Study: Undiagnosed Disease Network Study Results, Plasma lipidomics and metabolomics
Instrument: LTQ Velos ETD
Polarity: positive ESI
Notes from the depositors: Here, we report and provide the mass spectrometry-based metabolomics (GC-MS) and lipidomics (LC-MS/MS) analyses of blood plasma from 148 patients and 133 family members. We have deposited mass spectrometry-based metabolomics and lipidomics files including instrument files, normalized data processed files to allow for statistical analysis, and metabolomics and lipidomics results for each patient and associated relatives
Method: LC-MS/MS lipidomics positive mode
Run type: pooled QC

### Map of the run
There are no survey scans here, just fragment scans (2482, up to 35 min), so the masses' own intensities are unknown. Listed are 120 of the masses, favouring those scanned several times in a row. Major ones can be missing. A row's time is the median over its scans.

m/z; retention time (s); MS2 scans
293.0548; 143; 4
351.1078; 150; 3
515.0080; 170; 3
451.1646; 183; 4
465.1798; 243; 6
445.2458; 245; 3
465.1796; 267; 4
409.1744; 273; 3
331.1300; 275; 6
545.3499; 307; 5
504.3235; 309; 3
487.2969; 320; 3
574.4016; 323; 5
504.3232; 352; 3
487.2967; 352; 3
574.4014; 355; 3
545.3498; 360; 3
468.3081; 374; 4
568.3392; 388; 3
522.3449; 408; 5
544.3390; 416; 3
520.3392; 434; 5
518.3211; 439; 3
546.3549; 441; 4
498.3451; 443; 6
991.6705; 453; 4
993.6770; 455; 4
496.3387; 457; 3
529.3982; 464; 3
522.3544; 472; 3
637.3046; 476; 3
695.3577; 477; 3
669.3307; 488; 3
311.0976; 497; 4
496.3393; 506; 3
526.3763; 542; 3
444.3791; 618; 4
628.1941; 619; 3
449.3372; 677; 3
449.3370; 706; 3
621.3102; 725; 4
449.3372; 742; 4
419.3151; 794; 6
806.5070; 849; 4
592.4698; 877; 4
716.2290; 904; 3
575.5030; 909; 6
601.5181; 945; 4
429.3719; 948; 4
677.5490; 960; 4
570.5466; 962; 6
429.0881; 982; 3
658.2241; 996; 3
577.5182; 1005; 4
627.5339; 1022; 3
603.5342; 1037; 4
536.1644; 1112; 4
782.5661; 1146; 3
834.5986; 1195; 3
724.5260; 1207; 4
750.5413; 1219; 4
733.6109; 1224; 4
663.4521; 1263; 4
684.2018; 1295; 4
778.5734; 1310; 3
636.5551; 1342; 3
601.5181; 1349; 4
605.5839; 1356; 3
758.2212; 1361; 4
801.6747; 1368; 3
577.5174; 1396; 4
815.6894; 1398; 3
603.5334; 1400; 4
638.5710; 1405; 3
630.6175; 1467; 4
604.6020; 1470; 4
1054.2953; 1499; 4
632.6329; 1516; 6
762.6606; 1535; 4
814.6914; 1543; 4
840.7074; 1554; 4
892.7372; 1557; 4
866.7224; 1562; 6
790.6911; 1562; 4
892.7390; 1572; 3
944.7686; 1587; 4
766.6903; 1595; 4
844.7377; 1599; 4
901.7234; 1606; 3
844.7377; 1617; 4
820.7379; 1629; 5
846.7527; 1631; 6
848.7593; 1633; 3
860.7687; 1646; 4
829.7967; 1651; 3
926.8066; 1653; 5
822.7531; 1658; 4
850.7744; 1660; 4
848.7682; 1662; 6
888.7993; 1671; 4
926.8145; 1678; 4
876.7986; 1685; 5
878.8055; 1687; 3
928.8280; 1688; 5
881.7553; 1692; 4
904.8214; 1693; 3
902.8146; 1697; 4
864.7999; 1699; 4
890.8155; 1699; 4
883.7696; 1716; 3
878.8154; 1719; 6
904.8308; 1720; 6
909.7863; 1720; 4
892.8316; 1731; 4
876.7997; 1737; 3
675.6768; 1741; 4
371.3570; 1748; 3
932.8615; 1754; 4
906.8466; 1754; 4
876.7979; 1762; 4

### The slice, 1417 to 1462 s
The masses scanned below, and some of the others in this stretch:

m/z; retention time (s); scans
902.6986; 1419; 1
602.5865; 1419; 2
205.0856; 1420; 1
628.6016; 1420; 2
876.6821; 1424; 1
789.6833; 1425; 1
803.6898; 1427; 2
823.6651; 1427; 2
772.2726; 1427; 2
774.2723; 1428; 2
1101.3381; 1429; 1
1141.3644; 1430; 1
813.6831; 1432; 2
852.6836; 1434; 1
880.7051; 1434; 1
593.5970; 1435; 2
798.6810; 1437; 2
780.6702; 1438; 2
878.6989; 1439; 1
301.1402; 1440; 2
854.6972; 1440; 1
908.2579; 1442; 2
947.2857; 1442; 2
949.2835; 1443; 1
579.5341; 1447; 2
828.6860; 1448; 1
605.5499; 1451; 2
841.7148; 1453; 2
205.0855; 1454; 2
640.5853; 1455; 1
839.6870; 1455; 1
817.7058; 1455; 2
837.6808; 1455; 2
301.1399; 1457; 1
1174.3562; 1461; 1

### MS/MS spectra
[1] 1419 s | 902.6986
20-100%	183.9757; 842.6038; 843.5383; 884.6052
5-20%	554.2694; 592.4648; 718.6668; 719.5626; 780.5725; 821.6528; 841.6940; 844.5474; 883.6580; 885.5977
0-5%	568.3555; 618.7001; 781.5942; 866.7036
Best ion formula, uncertain: C54H97NO7P+. This scan alone may not settle the call.

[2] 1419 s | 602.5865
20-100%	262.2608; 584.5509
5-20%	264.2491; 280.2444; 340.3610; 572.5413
A weak lead: Cer 40:2;O2, C40H77NO3, [M+H-H2O]+. This scan alone may not settle the call. (p = 0.62).
Annotated peaks:
  m/z 584.5509 C40H72O2+•
  m/z 572.5413 C38H70NO2+ (C2H6 lost)

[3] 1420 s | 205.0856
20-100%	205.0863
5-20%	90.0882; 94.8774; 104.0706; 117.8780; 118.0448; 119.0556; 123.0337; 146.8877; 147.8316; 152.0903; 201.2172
Best ion formula, uncertain: C12H13O3+. This scan alone may not settle the call.

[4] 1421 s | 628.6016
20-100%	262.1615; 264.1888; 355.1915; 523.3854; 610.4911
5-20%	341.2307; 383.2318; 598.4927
Composition C42H78NO2+; not identified further. This scan alone may not settle the call. Some main peaks are unassigned, so the spectrum may be mixed.

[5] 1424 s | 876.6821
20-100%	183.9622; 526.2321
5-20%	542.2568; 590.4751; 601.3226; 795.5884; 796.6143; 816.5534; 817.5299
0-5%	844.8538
Best ion formula, uncertain: C52H95NO7P+. This scan alone may not settle the call.

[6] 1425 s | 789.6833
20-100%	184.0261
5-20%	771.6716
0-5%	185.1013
Best ion formula, uncertain: C45H94N2O6P+. This scan alone may not settle the call.

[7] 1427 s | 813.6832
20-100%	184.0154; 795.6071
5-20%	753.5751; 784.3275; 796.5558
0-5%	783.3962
Likely formula C47H93N2O6P ([M+H]+, ion C47H94N2O6P+). (p = 0.78).
Annotated peaks:
  m/z 184.0154 C7H7NO3P+

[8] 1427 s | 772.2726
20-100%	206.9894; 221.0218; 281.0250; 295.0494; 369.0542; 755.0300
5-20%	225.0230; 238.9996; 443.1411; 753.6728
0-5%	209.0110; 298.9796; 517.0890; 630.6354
Likely siloxane background ion. This scan alone may not settle the call. (p = 0.93)

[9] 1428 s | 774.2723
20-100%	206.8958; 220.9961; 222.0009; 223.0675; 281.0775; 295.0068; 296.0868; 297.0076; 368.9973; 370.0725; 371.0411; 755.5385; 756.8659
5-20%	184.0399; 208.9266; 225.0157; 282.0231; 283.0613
Likely siloxane background ion. This scan alone may not settle the call. (p = 0.93)

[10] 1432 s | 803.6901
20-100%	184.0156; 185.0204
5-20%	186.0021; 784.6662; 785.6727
Best ion formula, uncertain: C46H94N2O6P+. What was isolated is the M+2 isotope of that ion. (p = 0.61)

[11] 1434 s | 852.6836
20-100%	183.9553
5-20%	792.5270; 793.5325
Best ion formula, uncertain: C50H95NO7P+. (p = 0.82) Likely class: Glycerophospholipids. This scan alone may not settle the call.

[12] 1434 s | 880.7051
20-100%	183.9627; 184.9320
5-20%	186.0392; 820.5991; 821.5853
Best ion formula, uncertain: C52H97NO7P+. What was isolated is the M+2 isotope of that ion.

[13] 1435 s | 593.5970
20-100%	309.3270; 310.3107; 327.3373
Likely CCCCCCCCCCCCCCCCCC(=O)NCCNC(=O)CCCCCCCCCCCCCCCCC or a close isomer (C38H76N2O2, [M+H]+). (p = 0.75). Likely class: Fatty Acyls.
Annotated peaks:
  m/z 327.3373 C20H43N2O+
  m/z 310.3107 C20H40NO+
  m/z 309.3270 C20H41N2+

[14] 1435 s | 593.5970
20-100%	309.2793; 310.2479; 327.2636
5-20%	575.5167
Best ion formula, uncertain: C38H77N2O2+. (p = 0.90).
Annotated peaks:
  m/z 309.2793 C20H37O2+
Possible structures for C38H76N2O2 [M+H]+ (probability):
  CCCCCCCCCCCCCCCCCC(=O)NCCNC(=O)CCCCCCCCCCCCCCCCC: 33%
  not listed: 67%

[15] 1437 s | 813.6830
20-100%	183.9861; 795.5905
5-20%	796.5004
Best ion formula, uncertain: C47H94N2O6P+. This scan alone may not settle the call.

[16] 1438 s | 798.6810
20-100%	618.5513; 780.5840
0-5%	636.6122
Composition C47H92NO8+; not identified further. This scan alone may not settle the call.

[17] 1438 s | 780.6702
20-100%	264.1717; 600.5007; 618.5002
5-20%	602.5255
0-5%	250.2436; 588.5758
Composition C47H90NO7+; not identified further. This scan alone may not settle the call.

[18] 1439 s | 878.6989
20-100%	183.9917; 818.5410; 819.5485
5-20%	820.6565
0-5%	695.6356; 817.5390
Best ion formula, uncertain: C52H97NO7P+. This scan alone may not settle the call. (p = 0.79).
Annotated peaks:
  m/z 820.6565 C49H91NO6P+ (C3H6O lost)
  m/z 695.6356 C47H83O3+ (C5H14NO4P lost)
  m/z 183.9917 C7H5O4P+•

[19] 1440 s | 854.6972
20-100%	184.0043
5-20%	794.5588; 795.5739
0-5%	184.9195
Best ion formula, uncertain: C50H97NO7P+. This scan alone may not settle the call.

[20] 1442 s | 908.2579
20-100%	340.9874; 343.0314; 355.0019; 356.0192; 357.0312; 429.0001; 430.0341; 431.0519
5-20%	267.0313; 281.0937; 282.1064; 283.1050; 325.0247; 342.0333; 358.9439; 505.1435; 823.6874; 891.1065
Likely siloxane background ion. This scan alone may not settle the call. (p = 0.93)

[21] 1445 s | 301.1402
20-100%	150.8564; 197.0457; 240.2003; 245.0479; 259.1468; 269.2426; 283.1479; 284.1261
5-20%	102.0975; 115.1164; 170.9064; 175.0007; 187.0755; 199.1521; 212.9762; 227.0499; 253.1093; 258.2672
Composition C16H22NaO4+; not identified further. This ion alone may not settle the call.

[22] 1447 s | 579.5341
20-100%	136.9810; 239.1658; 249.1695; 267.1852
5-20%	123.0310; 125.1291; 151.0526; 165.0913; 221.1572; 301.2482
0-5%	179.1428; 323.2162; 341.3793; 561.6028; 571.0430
Composition C37H71O4+; not identified further. This scan alone may not settle the call.

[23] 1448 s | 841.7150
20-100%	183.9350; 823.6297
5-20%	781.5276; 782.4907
Best ion formula, uncertain: C49H98N2O6P+. This scan alone may not settle the call. Some main peaks are unassigned, so the spectrum may be mixed.

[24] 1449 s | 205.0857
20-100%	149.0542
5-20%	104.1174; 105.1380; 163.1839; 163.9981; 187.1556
Best ion formula, uncertain: C12H13O3+. This scan alone may not settle the call. Some main peaks are unassigned, so the spectrum may be mixed.

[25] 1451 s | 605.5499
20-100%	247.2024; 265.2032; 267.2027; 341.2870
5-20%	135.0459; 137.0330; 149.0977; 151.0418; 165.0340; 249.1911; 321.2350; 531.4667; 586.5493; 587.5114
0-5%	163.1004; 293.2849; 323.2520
Best ion formula, uncertain: C39H73O4+. Some main peaks are unassigned, so the spectrum may be mixed.

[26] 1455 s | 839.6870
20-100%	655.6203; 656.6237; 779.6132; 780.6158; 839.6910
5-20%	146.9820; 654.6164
Best ion formula, uncertain: C47H95N2NaO6P+. What was isolated is the M+2 isotope of that ion. (p = 0.64)

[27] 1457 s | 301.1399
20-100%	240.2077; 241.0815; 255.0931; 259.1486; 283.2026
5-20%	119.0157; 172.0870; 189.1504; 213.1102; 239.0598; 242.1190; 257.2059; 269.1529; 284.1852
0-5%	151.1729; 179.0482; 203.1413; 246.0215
Best ion formula, uncertain: C16H22NaO4+. This ion alone may not settle the call.

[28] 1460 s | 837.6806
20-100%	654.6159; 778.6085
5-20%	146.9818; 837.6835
Probably SM 42:1;O2, C47H95N2O6P, as [M+Na]+. (p = 0.83).
Annotated peaks:
  m/z 837.6835 C47H95N2NaO6P+ precursor
  m/z 778.6085 C44H86NNaO6P+ (C3H9N lost)
  m/z 146.9818 C2H5NaO4P+

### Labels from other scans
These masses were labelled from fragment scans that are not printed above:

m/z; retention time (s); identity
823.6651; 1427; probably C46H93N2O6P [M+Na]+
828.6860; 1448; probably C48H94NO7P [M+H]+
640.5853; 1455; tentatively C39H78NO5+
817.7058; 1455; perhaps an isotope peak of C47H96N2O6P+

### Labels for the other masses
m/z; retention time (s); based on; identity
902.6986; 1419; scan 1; tentatively C54H97NO7P+
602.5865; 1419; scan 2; tentatively Cer 40:2;O2, C40H77NO3 [M+H-H2O]+
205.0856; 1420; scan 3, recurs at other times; tentatively C12H13O3+ (perhaps background, or a peak's tail)
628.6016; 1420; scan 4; probably C42H78NO2+ (the spectrum may be mixed)
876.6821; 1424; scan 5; tentatively C52H95NO7P+
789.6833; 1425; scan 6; tentatively C45H94N2O6P+
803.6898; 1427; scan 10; perhaps an isotope peak of C46H94N2O6P+
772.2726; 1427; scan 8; probably a siloxane background ion
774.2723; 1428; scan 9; probably a siloxane background ion
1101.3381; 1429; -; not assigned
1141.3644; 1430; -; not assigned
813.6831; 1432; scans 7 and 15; probably C47H93N2O6P [M+H]+
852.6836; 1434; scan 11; tentatively C50H95NO7P+
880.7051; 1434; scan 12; perhaps an isotope peak of C52H97NO7P+
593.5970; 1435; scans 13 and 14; likely CCCCCCCCCCCCCCCCCC(=O)NCCNC(=O)CCCCCCCCCCCCCCCCC or an isomer, C38H76N2O2 [M+H]+, usually a lab contaminant
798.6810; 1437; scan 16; probably C47H92NO8+
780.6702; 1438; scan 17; probably C47H90NO7+
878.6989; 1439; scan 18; tentatively C52H97NO7P+
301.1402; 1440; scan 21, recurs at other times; probably C16H22NaO4+ (perhaps background, or a peak's tail)
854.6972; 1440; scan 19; tentatively C50H97NO7P+
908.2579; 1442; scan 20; probably a siloxane background ion
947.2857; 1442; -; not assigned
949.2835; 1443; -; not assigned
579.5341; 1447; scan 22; probably C37H71O4+
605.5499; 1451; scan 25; tentatively C39H73O4+ (the spectrum may be mixed)
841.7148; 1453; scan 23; tentatively C49H98N2O6P+ (the spectrum may be mixed)
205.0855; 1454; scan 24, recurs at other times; tentatively C12H13O3+ (the spectrum may be mixed) (perhaps background, or a peak's tail)
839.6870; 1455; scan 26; perhaps an isotope peak of C47H95N2NaO6P+
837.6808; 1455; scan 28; likely SM 42:1;O2, C47H95N2O6P [M+Na]+
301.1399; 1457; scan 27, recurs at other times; tentatively C16H22NaO4+ (perhaps background, or a peak's tail)
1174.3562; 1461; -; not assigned